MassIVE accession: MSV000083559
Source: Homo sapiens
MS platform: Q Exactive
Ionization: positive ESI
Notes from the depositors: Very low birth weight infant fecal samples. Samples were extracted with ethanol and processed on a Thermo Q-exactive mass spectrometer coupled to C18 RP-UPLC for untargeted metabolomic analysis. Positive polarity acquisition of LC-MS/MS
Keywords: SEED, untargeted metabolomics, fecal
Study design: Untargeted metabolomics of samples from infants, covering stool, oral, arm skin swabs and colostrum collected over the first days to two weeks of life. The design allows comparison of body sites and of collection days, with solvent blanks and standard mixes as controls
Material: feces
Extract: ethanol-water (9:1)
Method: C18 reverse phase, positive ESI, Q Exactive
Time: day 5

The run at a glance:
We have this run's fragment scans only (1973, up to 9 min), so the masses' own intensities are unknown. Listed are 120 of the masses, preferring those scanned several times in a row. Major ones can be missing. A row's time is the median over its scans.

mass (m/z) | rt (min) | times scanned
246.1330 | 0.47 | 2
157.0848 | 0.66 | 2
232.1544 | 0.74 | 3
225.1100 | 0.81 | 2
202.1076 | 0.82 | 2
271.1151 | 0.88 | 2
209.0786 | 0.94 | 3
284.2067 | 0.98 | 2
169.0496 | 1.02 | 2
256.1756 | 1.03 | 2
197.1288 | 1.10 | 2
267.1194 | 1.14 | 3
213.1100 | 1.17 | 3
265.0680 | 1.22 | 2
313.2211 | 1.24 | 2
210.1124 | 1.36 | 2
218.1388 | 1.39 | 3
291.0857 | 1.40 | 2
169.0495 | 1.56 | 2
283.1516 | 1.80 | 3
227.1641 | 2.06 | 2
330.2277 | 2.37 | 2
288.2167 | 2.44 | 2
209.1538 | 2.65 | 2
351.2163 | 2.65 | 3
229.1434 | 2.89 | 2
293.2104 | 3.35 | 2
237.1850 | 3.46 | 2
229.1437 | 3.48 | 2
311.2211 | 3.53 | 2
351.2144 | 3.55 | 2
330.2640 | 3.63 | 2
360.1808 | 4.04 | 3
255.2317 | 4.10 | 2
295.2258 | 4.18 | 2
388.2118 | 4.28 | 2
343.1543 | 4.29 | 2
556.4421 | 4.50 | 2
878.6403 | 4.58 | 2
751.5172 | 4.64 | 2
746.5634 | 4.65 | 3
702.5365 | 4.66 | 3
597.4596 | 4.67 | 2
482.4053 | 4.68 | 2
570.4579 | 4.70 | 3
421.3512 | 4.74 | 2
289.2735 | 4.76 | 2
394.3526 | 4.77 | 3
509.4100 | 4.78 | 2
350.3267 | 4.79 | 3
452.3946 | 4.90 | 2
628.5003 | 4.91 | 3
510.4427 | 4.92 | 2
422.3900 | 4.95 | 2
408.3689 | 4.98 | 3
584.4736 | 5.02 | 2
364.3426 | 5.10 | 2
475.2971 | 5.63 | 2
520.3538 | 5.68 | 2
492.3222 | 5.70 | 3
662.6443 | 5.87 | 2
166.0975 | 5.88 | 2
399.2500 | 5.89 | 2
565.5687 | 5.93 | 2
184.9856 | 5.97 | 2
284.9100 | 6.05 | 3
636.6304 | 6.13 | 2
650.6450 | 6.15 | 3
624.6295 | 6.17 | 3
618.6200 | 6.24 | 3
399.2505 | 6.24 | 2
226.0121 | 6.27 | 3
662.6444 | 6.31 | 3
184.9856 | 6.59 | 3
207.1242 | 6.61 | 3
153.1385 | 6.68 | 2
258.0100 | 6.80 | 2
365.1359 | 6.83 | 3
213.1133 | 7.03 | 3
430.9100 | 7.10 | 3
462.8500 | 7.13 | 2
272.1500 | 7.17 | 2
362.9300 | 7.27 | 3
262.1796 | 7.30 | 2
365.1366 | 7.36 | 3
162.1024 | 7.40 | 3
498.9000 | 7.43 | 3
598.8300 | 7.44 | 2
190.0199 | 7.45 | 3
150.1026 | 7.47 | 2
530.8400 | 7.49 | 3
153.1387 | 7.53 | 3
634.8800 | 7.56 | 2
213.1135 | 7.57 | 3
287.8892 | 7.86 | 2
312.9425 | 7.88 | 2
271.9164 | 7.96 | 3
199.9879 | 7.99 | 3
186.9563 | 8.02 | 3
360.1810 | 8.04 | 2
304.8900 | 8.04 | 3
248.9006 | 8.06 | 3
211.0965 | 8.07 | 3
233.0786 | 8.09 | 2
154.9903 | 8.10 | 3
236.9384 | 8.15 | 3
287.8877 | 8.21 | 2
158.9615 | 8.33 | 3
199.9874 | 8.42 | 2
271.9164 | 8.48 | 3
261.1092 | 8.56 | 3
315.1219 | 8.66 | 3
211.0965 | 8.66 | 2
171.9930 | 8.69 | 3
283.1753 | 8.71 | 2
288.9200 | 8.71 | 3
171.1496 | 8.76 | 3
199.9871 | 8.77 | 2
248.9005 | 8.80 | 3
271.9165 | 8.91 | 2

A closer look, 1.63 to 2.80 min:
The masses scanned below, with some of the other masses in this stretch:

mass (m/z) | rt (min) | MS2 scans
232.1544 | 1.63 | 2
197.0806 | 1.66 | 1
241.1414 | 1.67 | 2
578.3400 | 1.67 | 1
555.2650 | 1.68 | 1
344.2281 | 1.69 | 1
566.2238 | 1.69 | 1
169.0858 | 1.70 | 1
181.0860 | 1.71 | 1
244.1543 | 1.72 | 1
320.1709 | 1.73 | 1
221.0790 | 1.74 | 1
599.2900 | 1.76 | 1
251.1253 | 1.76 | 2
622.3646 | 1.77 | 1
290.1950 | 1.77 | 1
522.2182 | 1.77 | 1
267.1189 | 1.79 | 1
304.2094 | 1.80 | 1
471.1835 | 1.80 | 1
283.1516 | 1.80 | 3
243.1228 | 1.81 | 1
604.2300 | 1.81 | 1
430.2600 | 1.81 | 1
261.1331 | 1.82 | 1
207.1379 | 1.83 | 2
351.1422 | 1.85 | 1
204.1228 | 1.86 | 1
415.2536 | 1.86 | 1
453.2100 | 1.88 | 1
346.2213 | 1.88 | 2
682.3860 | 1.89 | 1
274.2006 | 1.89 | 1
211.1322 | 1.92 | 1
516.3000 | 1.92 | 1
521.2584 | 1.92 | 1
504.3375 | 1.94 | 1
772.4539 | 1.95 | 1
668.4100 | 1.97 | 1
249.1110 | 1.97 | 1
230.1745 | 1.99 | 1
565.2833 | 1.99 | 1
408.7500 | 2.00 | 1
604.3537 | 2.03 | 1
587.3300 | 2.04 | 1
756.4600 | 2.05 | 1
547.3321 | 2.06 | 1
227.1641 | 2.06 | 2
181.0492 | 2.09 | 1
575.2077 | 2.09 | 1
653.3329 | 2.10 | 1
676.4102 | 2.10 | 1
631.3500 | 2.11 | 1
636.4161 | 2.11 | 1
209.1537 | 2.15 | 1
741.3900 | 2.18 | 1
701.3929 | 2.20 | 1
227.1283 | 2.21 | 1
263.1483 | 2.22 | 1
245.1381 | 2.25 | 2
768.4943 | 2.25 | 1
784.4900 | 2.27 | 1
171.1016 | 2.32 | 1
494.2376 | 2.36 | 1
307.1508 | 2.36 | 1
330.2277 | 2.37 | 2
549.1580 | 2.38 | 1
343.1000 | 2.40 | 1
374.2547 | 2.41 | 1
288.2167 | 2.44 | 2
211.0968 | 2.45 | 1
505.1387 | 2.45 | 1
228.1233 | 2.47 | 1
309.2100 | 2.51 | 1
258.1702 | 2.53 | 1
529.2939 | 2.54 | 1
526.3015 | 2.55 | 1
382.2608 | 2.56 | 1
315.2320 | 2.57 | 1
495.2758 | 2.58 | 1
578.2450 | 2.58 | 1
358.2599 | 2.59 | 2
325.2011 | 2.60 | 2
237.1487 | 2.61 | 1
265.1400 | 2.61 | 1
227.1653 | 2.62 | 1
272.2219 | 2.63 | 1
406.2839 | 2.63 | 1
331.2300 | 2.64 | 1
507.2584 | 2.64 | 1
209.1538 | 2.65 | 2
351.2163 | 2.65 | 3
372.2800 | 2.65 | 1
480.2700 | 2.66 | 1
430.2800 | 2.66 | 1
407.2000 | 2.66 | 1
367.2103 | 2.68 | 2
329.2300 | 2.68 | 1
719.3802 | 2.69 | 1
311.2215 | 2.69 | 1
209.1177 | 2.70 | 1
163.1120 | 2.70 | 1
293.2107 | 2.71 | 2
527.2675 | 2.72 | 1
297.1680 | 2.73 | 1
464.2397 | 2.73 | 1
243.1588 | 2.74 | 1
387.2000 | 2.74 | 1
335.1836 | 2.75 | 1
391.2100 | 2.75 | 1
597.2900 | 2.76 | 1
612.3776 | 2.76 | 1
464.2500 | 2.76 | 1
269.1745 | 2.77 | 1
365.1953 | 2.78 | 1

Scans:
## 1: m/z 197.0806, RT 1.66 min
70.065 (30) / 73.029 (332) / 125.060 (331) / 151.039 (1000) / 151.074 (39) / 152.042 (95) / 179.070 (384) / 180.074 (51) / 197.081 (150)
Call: The ion is C10H13O4+. Estimated probability 1.00. Class: Organooxygen compounds.
Peak assignments:
- 73.029 C3H5O2+
- 125.060 C7H9O2+
- 151.039 C8H7O3+
- 179.070 C10H11O3+
- 197.081 precursor

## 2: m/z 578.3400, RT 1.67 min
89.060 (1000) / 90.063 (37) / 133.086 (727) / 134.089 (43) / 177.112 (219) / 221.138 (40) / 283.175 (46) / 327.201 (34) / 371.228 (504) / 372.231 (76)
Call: Best ion formula, uncertain: C24H52NO14+. Estimated probability 0.85.
Peak assignments:
- 89.060 C4H9O2+
- 133.086 C6H13O3+
- 177.112 C8H17O4+
- 221.138 C10H21O5+
- 283.175 C12H27O7+
- 371.228 C16H35O9+

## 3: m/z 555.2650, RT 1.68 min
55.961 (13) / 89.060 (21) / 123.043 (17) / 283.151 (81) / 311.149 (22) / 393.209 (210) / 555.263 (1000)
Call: Ion C22H44NaO14+, likely [M+Na]+ of C22H44O14; structure open. Estimated probability 0.89. Class: Organooxygen compounds. Another ion of the same compound would help confirm this.
Peak assignments:
- 89.060 C4H9O2+
- 283.151 C13H24NaO5+
- 393.209 C16H34NaO9+
- 555.263 precursor

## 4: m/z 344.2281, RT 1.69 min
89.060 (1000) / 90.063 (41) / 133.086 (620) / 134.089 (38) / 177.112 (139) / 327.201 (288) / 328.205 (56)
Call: Best structure, with high confidence: heptaethylene glycol, OCCOCCOCCOCCOCCOCCOCCO (C14H30O8, [M+NH4]+). Estimated probability 0.96.
Peak assignments:
- 89.060 C4H9O2+ (*CCOCCO)
- 133.086 C6H13O3+ (*CCOCCOCCO)
- 177.112 C8H17O4+ (*CCOCCOCCOCCO)
- 327.201 C14H31O8+
Structure candidates for C14H30O8 [M+NH4]+, most likely first:
- heptaethylene glycol, OCCOCCOCCOCCOCCOCCOCCO, p=96%
- not listed, p=4%

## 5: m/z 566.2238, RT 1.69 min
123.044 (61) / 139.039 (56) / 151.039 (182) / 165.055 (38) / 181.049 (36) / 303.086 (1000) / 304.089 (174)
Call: Best ion formula, uncertain: C27H36NO12+. Estimated probability 0.68.
Peak assignments:
- 123.044 C7H7O2+
- 139.039 C7H7O3+
- 151.039 C8H7O3+
- 303.086 C16H15O6+

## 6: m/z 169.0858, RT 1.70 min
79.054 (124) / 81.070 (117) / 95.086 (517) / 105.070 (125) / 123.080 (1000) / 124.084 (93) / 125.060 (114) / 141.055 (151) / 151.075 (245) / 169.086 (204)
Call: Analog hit: Terrein | CCCC1CC(=O)C(=O)C1=O | [M+H]+ | delta +14.0157 | +CH2. (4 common, 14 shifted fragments) Formula C9H12O3, [M+H]+. Most simply one more CH2 (methylated form or homolog), position undetermined. Treat the relationship as a lead only.
Peak assignments:
- 79.054 C6H7+
- 81.070 C6H9+
- 95.086 C7H11+
- 105.070 C8H9+
- 123.080 C8H11O+
- 125.060 C7H9O2+
- 151.075 C9H11O2+
- 169.086 precursor

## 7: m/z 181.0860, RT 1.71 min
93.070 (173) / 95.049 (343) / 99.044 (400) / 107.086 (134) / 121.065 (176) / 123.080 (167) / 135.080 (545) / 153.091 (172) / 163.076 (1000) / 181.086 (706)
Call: The ion is C10H13O3+. Estimated probability 1.00.
Peak assignments:
- 93.070 C7H9+
- 95.049 C6H7O+
- 99.044 C5H7O2+
- 107.086 C8H11+
- 121.065 C8H9O+
- 123.080 C8H11O+
- 135.080 C9H11O+
- 153.091 C9H13O2+
- 163.076 C10H11O2+
- 181.086 precursor

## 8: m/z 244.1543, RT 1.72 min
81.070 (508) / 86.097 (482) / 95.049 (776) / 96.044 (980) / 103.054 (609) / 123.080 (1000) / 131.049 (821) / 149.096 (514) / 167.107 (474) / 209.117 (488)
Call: The ion is C12H22NO4+. Estimated probability 1.00.
Peak assignments:
- 81.070 C6H9+
- 95.049 C6H7O+
- 103.054 C8H7+
- 123.080 C8H11O+
- 131.049 C9H7O+
- 149.096 C10H13O+
- 167.107 C10H15O2+
- 209.117 C12H17O3+

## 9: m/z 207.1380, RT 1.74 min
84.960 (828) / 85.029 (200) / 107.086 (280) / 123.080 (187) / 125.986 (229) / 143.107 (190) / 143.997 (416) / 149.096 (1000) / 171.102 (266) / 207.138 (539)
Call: The ion is C13H19O2+. Estimated probability 1.00.
Peak assignments:
- 85.029 C4H5O2+
- 107.086 C8H11+
- 123.080 C8H11O+
- 143.107 C8H15O2+
- 149.096 C10H13O+
- 207.138 precursor

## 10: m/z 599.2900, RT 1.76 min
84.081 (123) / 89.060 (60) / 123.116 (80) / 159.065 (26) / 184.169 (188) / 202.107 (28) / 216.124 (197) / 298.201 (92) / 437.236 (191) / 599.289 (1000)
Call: Neutral losses: C6H10O5 to 437.236. Fragments with one fitting formula: 123.116 C9H15+, 89.060 C4H9O2+, 84.081 C5H10N+.

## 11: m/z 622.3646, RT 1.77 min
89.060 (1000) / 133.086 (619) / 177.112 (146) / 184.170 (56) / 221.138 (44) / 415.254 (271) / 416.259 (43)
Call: Ion C26H56NO15+, likely [M+NH4]+ of C26H52O15; structure open. Estimated probability 0.71.
Peak assignments:
- 89.060 C4H9O2+
- 133.086 C6H13O3+
- 177.112 C8H17O4+
- 184.170 C11H22NO+
- 221.138 C10H21O5+
- 415.254 C18H39O10+
Structure candidates for C26H52O15 [M+NH4]+, most likely first:
- CC1OC(OCCOCCOCCOCCOCCOCCOCCOCCOCCOCCO)C(O)C(O)C1O (in silico), p=10%
- OCCOCCOCCOCCOCCOCCOCCOCCOCCOCCOC1CC(O)C(O)C(CO)O1 (in silico), p=3%
- not listed, p=87%

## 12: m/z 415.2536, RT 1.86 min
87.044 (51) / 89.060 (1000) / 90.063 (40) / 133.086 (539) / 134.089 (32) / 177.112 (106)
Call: Tentative: Nonaethylene glycol (C18H38O10, [M+H]+), OCCOCCOCCOCCOCCOCCOCCOCCOCCO, or a close isomer.
Peak assignments:
- 87.044 C4H7O2+
- 89.060 C4H9O2+
- 133.086 C6H13O3+
- 177.112 C8H17O4+

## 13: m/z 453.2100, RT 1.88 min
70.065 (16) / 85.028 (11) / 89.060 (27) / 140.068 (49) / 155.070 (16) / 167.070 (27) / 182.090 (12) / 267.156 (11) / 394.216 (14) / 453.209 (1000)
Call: Elutes with scan 12, and the two masses fit one molecule, C18H38O10, as [M+H]+ there and [M+K]+ here. From this scan alone: Fragments with one fitting formula: 89.060 C4H9O2+, 85.028 C4H5O2+, 70.065 C4H8N+.

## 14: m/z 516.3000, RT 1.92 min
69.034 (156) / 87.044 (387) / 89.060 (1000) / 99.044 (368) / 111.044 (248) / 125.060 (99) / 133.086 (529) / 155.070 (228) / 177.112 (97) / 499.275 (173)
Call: Best ion formula, uncertain: C22H46NO12+. Estimated probability 0.69.
Peak assignments:
- 69.034 C4H5O+
- 87.044 C4H7O2+
- 89.060 C4H9O2+
- 99.044 C5H7O2+
- 111.044 C6H7O2+
- 125.060 C7H9O2+
- 133.086 C6H13O3+
- 155.070 C8H11O3+
- 177.112 C8H17O4+
- 499.275 C22H43O12+
Structure candidates for C22H42O12 [M+NH4]+, most likely first:
- OCCOCCOCCOCCOC1COC2C(OCCOCCOCCOCCO)COC12, p=28%
- O=C(CCCCC(=O)OCCOCCOCCOCCO)OCCOCCOCCOCCO, p=6%
- OCCOCCOCCOCCOCCOC1COC2C(OCCOCCOCCO)COC12 (in silico), p=3%
- not listed, p=63%

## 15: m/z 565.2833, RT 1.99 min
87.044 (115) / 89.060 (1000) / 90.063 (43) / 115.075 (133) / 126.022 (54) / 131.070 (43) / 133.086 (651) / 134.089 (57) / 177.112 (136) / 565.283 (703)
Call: Best ion formula, uncertain: C24H46NaO13+. Another ion of the same compound would help confirm this. Estimated probability 0.73.
Peak assignments:
- 87.044 C4H7O2+
- 89.060 C4H9O2+
- 115.075 C6H11O2+
- 131.070 C6H11O3+
- 133.086 C6H13O3+
- 177.112 C8H17O4+
- 565.283 precursor

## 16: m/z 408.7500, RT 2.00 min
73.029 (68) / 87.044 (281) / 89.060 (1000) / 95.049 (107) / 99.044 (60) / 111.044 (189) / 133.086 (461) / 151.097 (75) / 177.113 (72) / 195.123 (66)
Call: Fragments with one fitting formula: 89.060 C4H9O2+, 87.044 C4H7O2+, 73.029 C3H5O2+.

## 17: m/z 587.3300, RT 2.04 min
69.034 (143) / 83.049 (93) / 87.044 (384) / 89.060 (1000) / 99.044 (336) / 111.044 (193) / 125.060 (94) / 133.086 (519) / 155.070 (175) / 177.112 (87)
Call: Ion C26H51O14+, likely [M+H]+ of C26H50O14; structure open. Estimated probability 0.90.
Peak assignments:
- 69.034 C4H5O+
- 83.049 C5H7O+
- 87.044 C4H7O2+
- 89.060 C4H9O2+
- 99.044 C5H7O2+
- 111.044 C6H7O2+
- 125.060 C7H9O2+
- 133.086 C6H13O3+
- 155.070 C8H11O3+
- 177.112 C8H17O4+
Structure candidates for C26H50O14 [M+H]+, most likely first:
- OCCOCCOCCOCCOCCOC1COC2C(OCCOCCOCCOCCOCCO)COC12 (in silico), p=9%
- O=C(CCCCC(=O)OCCOCCOCCOCCOCCO)OCCOCCOCCOCCOCCO (in silico), p=4%
- not listed, p=87%

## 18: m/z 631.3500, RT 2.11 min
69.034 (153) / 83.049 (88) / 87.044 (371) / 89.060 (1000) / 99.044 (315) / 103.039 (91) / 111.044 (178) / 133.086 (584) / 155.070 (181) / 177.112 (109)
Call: Ion C28H55O15+, likely [M+H]+ of C28H54O15; structure open. Estimated probability 0.86.
Peak assignments:
- 69.034 C4H5O+
- 83.049 C5H7O+
- 87.044 C4H7O2+
- 89.060 C4H9O2+
- 99.044 C5H7O2+
- 103.039 C4H7O3+
- 111.044 C6H7O2+
- 133.086 C6H13O3+
- 155.070 C8H11O3+
- 177.112 C8H17O4+
Structure candidates for C28H54O15 [M+H]+, most likely first:
- OCCOCCOCCOCCOCCOCCOC1COC2C(OCCOCCOCCOCCOCCO)COC12 (in silico), p=17%
- not listed, p=83%

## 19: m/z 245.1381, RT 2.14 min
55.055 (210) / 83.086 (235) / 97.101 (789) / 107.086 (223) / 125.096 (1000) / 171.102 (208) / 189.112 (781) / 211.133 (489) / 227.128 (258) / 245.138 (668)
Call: The ion is C12H21O5+. Estimated probability 1.00.
Peak assignments:
- 55.055 C4H7+
- 83.086 C6H11+
- 97.101 C7H13+
- 107.086 C8H11+
- 125.096 C8H13O+
- 171.102 C9H15O3+
- 189.112 C9H17O4+
- 227.128 C12H19O4+
- 245.138 precursor

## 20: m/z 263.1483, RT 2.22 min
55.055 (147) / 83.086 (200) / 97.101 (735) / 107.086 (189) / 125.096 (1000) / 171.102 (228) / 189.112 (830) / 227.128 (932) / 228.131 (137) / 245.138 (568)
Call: [M+H]+ of C12H22O6. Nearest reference: MG 9:1;O2; the fit is partial. The places of the oxygens and of any double bond are not determined.
Peak assignments:
- 55.055 C4H7+
- 83.086 C6H11+
- 97.101 C7H13+
- 107.086 C8H11+
- 125.096 C8H13O+
- 171.102 C9H15O3+
- 189.112 C9H17O4+
- 227.128 C12H19O4+
- 245.138 C12H21O5+

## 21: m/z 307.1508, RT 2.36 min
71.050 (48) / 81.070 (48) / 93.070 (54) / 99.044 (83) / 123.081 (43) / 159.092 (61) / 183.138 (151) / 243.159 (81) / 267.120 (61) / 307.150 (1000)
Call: Best ion formula, uncertain: C15H24NaO5+. Estimated probability 0.63.
Peak assignments:
- 71.050 C4H7O+
- 81.070 C6H9+
- 93.070 C7H9+
- 99.044 C5H7O2+
- 123.081 C8H11O+
- 183.138 C11H19O2+
- 243.159 C13H23O4+
- 267.120 C12H20NaO5+
- 307.150 precursor

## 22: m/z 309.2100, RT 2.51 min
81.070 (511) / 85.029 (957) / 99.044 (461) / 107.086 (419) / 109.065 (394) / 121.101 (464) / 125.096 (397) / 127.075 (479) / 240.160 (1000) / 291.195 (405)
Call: Fragments with one fitting formula: 121.101 C9H13+, 107.086 C8H11+, 85.029 C4H5O2+, 81.070 C6H9+.

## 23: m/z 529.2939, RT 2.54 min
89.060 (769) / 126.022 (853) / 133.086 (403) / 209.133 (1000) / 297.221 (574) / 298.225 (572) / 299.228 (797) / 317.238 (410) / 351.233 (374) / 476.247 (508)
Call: Ion C26H45N2O7S+, likely [M+NH4]+ of C26H41NO7S; structure open. Estimated probability 0.76.
Peak assignments:
- 126.022 C2H8NO3S+
- 297.221 C21H29O+
- 476.247 C26H38NO5S+

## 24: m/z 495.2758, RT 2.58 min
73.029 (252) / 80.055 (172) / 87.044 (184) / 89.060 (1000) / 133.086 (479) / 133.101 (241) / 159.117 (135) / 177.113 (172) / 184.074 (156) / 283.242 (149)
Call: Ion C27H43O6S+, likely [M+H]+ of C27H42O6S; structure open. Estimated probability 0.81.
Peak assignments:
- 73.029 C3H5O2+
- 87.044 C4H7O2+
- 133.101 C10H13+
- 159.117 C12H15+
- 283.242 C21H31+

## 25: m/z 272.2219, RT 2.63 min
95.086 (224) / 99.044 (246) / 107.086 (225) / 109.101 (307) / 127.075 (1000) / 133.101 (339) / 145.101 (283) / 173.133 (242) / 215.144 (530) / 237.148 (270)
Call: Ion C15H30NO3+, likely [M+NH4]+ of C15H26O3; structure open. Estimated probability 0.80.
Peak assignments:
- 95.086 C7H11+
- 99.044 C5H7O2+
- 107.086 C8H11+
- 109.101 C8H13+
- 127.075 C7H11O2+
- 133.101 C10H13+
- 145.101 C11H13+
- 173.133 C13H17+

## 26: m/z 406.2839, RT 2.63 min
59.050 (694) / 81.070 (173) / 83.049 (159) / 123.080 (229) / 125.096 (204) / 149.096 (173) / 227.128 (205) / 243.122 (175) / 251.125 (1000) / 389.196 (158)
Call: Fragments with one fitting formula: 81.070 C6H9+, 59.050 C3H7O+.

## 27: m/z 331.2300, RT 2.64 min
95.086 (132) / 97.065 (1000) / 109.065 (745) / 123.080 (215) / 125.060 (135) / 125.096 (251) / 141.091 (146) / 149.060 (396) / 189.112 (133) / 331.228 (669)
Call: Fragments with one fitting formula: 95.086 C7H11+. Candidate ion formulas, none certain: C18H35O3S+ 0.36.

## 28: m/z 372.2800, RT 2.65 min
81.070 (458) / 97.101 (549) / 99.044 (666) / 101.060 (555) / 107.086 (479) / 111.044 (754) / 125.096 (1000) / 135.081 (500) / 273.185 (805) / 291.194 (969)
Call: Fragments with one fitting formula: 107.086 C8H11+, 97.101 C7H13+, 81.070 C6H9+.

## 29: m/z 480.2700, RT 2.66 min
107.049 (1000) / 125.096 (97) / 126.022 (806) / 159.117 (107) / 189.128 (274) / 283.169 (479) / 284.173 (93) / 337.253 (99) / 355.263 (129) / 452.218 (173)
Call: Fragments with one fitting formula: 159.117 C12H15+.

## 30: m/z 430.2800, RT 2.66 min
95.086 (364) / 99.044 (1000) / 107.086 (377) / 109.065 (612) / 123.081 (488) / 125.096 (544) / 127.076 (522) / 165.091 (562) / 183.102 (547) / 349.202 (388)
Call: Ion C22H40NO7+, likely [M+NH4]+ of C22H36O7; structure open. A better scan would help confirm this. Estimated probability 0.89.
Peak assignments:
- 95.086 C7H11+
- 99.044 C5H7O2+
- 107.086 C8H11+
- 109.065 C7H9O+
- 123.081 C8H11O+
- 125.096 C8H13O+
- 127.076 C7H11O2+
- 165.091 C10H13O2+
- 183.102 C10H15O3+
- 349.202 C20H29O5+

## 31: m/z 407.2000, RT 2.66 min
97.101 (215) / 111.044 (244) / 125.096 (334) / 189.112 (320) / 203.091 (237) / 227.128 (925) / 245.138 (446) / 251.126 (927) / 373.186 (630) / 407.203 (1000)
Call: Fragments with one fitting formula: 97.101 C7H13+.

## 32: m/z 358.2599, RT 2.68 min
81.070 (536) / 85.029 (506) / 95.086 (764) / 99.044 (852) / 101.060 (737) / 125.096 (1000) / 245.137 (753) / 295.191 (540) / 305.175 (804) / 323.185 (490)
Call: Ion C19H36NO5+, likely [M+NH4]+ of C19H32O5; structure open. Estimated probability 0.85.
Peak assignments:
- 81.070 C6H9+
- 85.029 C4H5O2+
- 95.086 C7H11+
- 99.044 C5H7O2+
- 101.060 C5H9O2+
- 125.096 C8H13O+
- 245.137 C12H21O5+
- 295.191 C17H27O4+

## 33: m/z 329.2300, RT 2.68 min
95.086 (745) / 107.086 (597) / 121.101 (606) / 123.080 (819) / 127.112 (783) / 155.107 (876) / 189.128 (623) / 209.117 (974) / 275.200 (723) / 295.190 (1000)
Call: Ion C18H33O5+, likely [M+H]+ of C18H32O5; structure open. Estimated probability 0.83.
Peak assignments:
- 95.086 C7H11+
- 107.086 C8H11+
- 121.101 C9H13+
- 123.080 C8H11O+
- 127.112 C8H15O+
- 155.107 C9H15O2+
- 275.200 C18H27O2+
- 295.190 C17H27O4+

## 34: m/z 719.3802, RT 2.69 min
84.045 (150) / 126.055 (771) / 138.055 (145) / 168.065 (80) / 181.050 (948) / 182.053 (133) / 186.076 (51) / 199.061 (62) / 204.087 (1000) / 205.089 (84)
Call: Best ion formula, uncertain: C34H59N2O12S+. Estimated probability 0.50.
Peak assignments:
- 84.045 C4H6NO+
- 126.055 C6H8NO2+
- 138.055 C7H8NO2+
- 168.065 C8H10NO3+
- 181.050 C9H9O4+
- 186.076 C8H12NO4+
- 199.061 C9H11O5+
- 204.087 C8H14NO5+

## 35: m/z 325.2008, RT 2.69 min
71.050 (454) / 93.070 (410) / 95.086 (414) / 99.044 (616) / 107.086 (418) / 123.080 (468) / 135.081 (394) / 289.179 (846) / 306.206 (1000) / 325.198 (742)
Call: Neutral losses: 2 H2O to 289.179. Fragments with one fitting formula: 107.086 C8H11+, 95.086 C7H11+, 93.070 C7H9+, 71.050 C4H7O+.

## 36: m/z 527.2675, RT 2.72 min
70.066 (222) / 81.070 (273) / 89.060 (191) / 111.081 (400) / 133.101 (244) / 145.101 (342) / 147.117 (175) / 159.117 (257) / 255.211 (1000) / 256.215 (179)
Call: Fragments with one fitting formula: 159.117 C12H15+, 147.117 C11H15+, 145.101 C11H13+, 133.101 C10H13+, 89.060 C4H9O2+, 81.070 C6H9+, 70.066 C4H8N+.

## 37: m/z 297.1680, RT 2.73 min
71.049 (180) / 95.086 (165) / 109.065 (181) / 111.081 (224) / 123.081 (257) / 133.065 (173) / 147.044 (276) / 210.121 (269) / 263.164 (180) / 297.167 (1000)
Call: Fragments with one fitting formula: 95.086 C7H11+, 71.049 C4H7O+.

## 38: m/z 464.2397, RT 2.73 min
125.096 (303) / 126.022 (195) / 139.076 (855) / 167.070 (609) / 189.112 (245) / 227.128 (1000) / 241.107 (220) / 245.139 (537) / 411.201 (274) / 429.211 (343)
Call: Candidate ion formulas, none certain: C23H34N3O7+ 0.14.

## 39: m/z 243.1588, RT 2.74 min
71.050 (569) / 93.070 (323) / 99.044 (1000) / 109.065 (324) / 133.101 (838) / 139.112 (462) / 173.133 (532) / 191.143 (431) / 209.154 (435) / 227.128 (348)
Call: Ion C13H23O4+, likely [M+H]+ of C13H22O4; structure open. Estimated probability 0.89.
Peak assignments:
- 71.050 C4H7O+
- 93.070 C7H9+
- 99.044 C5H7O2+
- 109.065 C7H9O+
- 133.101 C10H13+
- 139.112 C9H15O+
- 227.128 C12H19O4+

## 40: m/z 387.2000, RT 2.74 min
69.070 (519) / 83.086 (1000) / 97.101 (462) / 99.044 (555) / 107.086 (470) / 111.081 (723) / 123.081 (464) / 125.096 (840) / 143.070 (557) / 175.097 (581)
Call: Best ion formula, uncertain: C19H31O8+. A better scan would help confirm this. Estimated probability 0.73.
Peak assignments:
- 69.070 C5H9+
- 83.086 C6H11+
- 97.101 C7H13+
- 99.044 C5H7O2+
- 107.086 C8H11+
- 111.081 C7H11O+
- 123.081 C8H11O+
- 125.096 C8H13O+
- 143.070 C7H11O3+
- 175.097 C8H15O4+

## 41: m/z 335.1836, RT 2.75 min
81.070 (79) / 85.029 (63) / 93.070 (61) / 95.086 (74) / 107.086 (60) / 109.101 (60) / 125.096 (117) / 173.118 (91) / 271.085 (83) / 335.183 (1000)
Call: Fragments with one fitting formula: 173.118 C9H17O3+, 109.101 C8H13+, 107.086 C8H11+, 95.086 C7H11+, 93.070 C7H9+, 85.029 C4H5O2+, 81.070 C6H9+.

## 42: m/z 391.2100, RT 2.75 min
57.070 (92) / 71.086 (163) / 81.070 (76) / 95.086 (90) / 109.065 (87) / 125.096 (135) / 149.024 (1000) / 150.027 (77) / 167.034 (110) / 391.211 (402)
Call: Best ion formula, uncertain: C20H32NaO6+. Estimated probability 0.67.
Peak assignments:
- 57.070 C4H9+
- 71.086 C5H11+
- 81.070 C6H9+
- 95.086 C7H11+
- 109.065 C7H9O+
- 125.096 C8H13O+
- 149.024 C8H5O3+
- 167.034 C8H7O4+
- 391.211 precursor

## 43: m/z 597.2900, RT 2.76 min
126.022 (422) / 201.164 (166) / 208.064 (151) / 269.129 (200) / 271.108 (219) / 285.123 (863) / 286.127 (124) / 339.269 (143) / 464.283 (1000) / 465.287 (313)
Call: [M+NH4]+ of C26H45NO9S2; probably Taurochenodeoxycholic acid 3-sulfate, CC(CCC(=O)NCCS(=O)(=O)O)C1CCC2C3C(O)CC4CC(OS(=O)(=O)O)CCC4(C)C3CCC12C or a near isomer. Estimated probability 0.86.
Peak assignments:
- 126.022 C2H8NO3S+
- 201.164 C15H21+
- 208.064 C7H14NO4S+
- 269.129 C16H17N2O2+
- 271.108 C15H15N2O3+
- 285.123 C16H17N2O3+
- 339.269 C24H35O+
- 464.283 C22H42NO9+
Structure candidates for C26H45NO9S2 [M+NH4]+, most likely first:
- Taurochenodeoxycholic acid 3-sulfate, CC(CCC(=O)NCCS(=O)(=O)O)C1CCC2C3C(O)CC4CC(OS(=O)(=O)O)CCC4(C)C3CCC12C, p=36%
- Taurochenodeoxycholic acid 7-sulfate, CC(CCC(=O)NCCS(=O)(=O)O)C1CCC2C3C(OS(=O)(=O)O)CC4CC(O)CCC4(C)C3CCC12C, p=12%
- taurodeoxycholic acid 3-sulfate, CC(CCC(=O)NCCS(=O)(=O)O)C1CCC2C3CCC4CC(OS(=O)(=O)O)CCC4(C)C3CC(O)C12C, p=9%
- not listed, p=43%

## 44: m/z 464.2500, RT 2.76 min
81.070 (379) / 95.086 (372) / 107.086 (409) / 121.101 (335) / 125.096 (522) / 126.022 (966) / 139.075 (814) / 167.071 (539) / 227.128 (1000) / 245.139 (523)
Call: Ion C21H38NO10+, likely [M+NH4]+ of C21H34O10; structure open. A better scan would help confirm this. Estimated probability 0.83.
Peak assignments:
- 81.070 C6H9+
- 95.086 C7H11+
- 107.086 C8H11+
- 121.101 C9H13+
- 125.096 C8H13O+
- 139.075 C8H11O2+
- 167.071 C9H11O3+
- 227.128 C12H19O4+
- 245.139 C12H21O5+

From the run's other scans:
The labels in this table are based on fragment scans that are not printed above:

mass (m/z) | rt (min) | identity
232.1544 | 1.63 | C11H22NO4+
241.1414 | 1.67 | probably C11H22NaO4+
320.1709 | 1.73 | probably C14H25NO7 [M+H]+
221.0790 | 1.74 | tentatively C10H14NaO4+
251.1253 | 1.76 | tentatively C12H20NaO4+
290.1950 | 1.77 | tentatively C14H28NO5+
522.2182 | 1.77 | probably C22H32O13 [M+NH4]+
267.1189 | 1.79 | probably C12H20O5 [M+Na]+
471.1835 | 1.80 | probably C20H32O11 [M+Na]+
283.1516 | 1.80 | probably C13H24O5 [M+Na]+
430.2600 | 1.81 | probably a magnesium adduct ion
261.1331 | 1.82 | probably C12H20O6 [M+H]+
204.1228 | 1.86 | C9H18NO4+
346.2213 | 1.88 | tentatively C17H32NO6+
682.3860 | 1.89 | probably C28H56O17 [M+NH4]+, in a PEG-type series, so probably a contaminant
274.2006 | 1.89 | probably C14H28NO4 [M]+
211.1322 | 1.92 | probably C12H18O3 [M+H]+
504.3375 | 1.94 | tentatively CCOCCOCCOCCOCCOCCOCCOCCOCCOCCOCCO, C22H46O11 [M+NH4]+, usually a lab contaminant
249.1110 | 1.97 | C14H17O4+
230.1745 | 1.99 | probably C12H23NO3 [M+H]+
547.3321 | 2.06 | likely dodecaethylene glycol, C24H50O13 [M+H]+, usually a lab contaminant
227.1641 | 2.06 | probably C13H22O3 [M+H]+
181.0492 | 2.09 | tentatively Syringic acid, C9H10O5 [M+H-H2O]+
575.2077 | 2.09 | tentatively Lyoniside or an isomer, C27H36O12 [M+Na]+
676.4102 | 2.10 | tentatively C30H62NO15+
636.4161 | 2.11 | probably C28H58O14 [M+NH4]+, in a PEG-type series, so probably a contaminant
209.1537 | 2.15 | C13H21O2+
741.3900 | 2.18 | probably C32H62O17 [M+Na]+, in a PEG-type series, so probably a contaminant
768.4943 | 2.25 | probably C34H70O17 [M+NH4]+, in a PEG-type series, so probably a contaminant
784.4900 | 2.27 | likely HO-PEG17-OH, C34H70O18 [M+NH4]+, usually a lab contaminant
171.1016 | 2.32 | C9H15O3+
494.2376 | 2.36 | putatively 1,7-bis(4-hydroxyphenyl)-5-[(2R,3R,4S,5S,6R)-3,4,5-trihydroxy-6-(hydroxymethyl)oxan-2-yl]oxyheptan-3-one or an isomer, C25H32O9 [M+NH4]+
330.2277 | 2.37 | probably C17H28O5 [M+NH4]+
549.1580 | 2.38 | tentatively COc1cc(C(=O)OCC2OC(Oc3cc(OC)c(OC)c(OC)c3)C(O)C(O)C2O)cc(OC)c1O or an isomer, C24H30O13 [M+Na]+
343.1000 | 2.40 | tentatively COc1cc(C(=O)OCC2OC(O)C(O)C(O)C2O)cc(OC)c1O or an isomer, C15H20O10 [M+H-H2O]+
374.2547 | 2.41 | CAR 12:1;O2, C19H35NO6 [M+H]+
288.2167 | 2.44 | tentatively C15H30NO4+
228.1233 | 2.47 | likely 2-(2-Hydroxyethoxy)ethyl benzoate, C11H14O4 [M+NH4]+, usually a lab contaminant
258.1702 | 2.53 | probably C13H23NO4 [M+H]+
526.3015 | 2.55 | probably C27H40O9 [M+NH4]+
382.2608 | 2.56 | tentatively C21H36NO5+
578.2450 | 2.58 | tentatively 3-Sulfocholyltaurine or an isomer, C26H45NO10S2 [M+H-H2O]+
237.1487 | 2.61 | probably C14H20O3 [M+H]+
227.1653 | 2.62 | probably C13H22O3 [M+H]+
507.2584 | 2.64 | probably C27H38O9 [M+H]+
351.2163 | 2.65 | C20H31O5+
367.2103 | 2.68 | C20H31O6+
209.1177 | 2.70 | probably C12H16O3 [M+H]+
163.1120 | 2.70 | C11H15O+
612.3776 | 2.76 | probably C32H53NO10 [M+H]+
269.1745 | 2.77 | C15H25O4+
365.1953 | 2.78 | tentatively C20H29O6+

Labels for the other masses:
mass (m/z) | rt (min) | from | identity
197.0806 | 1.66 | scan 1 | C10H13O4+
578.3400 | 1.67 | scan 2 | tentatively C24H52NO14+
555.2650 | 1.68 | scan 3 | probably C22H44O14 [M+Na]+
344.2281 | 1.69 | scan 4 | heptaethylene glycol, C14H30O8 [M+NH4]+, usually a lab contaminant
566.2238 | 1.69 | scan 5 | tentatively C27H36NO12+
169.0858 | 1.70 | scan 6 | probably C9H12O3 [M+H]+
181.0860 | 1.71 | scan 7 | C10H13O3+
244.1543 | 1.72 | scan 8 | C12H22NO4+
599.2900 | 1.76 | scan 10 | not assigned
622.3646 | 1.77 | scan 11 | probably C26H52O15 [M+NH4]+
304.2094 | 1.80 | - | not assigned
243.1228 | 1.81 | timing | probably [M+H-H2O]+ of the molecule that gives 261.1331 (C12H20O6)
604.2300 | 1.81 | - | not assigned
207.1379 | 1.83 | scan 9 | C13H19O2+
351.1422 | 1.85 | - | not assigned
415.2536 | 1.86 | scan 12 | tentatively Nonaethylene glycol or an isomer, C18H38O10 [M+H]+, usually a lab contaminant
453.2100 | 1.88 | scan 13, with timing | probably [M+K]+ of the molecule that gives 415.2536 (tentatively Nonaethylene glycol or an isomer), usually a lab contaminant
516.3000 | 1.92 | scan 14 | tentatively C22H46NO12+, in a PEG-type series, so probably a contaminant
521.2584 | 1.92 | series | probably an ethoxylated polymer, one of a series 44.026 Da apart in neutral mass
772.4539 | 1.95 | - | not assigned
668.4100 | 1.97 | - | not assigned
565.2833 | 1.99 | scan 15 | tentatively C24H46NaO13+, in a PEG-type series, so probably a contaminant
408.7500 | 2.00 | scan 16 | not assigned
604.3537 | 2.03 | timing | probably [M+NH4]+ of the molecule that gives 587.3300 (C26H50O14)
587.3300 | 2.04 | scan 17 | probably C26H50O14 [M+H]+
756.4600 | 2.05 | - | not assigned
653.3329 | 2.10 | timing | probably [M+Na]+ of the molecule that gives 631.3500 (C28H54O15)
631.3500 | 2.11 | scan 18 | probably C28H54O15 [M+H]+
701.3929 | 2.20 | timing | probably [M+H-H2O]+ of the molecule that gives 741.3900 (C32H62O17), in a PEG-type series, so probably a contaminant
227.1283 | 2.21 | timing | probably [M+H-2H2O]+ of the molecule that gives 263.1483 (tentatively MG 9:1;O2 or an isomer)
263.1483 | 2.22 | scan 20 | tentatively MG 9:1;O2 or an isomer, C12H22O6 [M+H]+
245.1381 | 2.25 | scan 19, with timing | probably [M+H-H2O]+ of the molecule that gives 263.1483 (tentatively MG 9:1;O2 or an isomer)
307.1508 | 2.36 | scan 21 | tentatively C15H24NaO5+
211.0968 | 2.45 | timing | probably [M+H]+ of the molecule that gives 228.1233 (likely 2-(2-Hydroxyethoxy)ethyl benzoate), usually a lab contaminant
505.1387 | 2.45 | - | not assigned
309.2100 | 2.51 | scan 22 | not assigned
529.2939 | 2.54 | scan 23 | probably C26H41NO7S [M+NH4]+
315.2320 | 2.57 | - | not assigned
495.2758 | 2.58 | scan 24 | probably C27H42O6S [M+H]+
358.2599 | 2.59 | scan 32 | probably C19H32O5 [M+NH4]+
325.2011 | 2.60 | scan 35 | not assigned
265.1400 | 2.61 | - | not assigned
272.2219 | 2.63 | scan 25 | probably C15H26O3 [M+NH4]+
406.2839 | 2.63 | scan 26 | not assigned
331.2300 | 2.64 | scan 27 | not assigned
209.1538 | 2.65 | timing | probably [M+H-H2O]+ of the molecule that gives 227.1653 (C13H22O3)
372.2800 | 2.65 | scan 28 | not assigned
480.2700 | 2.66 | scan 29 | not assigned
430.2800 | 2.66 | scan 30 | probably C22H36O7 [M+NH4]+
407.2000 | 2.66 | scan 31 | not assigned
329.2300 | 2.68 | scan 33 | probably C18H32O5 [M+H]+
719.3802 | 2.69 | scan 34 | tentatively C34H59N2O12S+
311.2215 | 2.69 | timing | probably [M+H-H2O]+ of the molecule that gives 329.2300 (C18H32O5)
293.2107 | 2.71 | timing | probably [M+H-2H2O]+ of the molecule that gives 329.2300 (C18H32O5)
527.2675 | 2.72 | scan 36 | not assigned
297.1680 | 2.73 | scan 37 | not assigned
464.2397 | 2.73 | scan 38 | not assigned
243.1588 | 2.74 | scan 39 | probably C13H22O4 [M+H]+
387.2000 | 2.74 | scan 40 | tentatively C19H31O8+
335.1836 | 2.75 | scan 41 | not assigned
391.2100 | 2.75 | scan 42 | tentatively C20H32NaO6+
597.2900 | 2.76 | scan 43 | likely Taurochenodeoxycholic acid 3-sulfate or an isomer, C26H45NO9S2 [M+NH4]+
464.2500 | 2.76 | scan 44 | probably C21H34O10 [M+NH4]+

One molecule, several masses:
- At 1.82 min, 2 masses probably come from one molecule, C12H20O6: 261.1331 [M+H]+ and 243.1228 [M+H-H2O]+.
- At 1.86 min, 2 masses probably come from one molecule, tentatively Nonaethylene glycol or an isomer (C18H38O10), usually a lab contaminant: 415.2536 [M+H]+ and 453.2100 [M+K]+.
- At 2.04 min, 2 masses probably come from one molecule, C26H50O14: 587.3300 [M+H]+ and 604.3537 [M+NH4]+.
- At 2.11 min, 2 masses probably come from one molecule, C28H54O15: 631.3500 [M+H]+ and 653.3329 [M+Na]+.
- At 2.18 min, 2 masses probably come from one molecule, C32H62O17, in a PEG-type series, so probably a contaminant: 741.3900 [M+Na]+ and 701.3929 [M+H-H2O]+.
- At 2.22 min, 3 masses probably come from one molecule, tentatively MG 9:1;O2 or an isomer (C12H22O6): 263.1483 [M+H]+, 245.1381 [M+H-H2O]+ and 227.1283 [M+H-2H2O]+.
- At 2.47 min, 2 masses probably come from one molecule, likely 2-(2-Hydroxyethoxy)ethyl benzoate (C11H14O4), usually a lab contaminant: 228.1233 [M+NH4]+ and 211.0968 [M+H]+.
- At 2.62 min, 2 masses probably come from one molecule, C13H22O3: 227.1653 [M+H]+ and 209.1538 [M+H-H2O]+.
- At 2.68 min, 3 masses probably come from one molecule, C18H32O5: 329.2300 [M+H]+, 311.2215 [M+H-H2O]+ and 293.2107 [M+H-2H2O]+.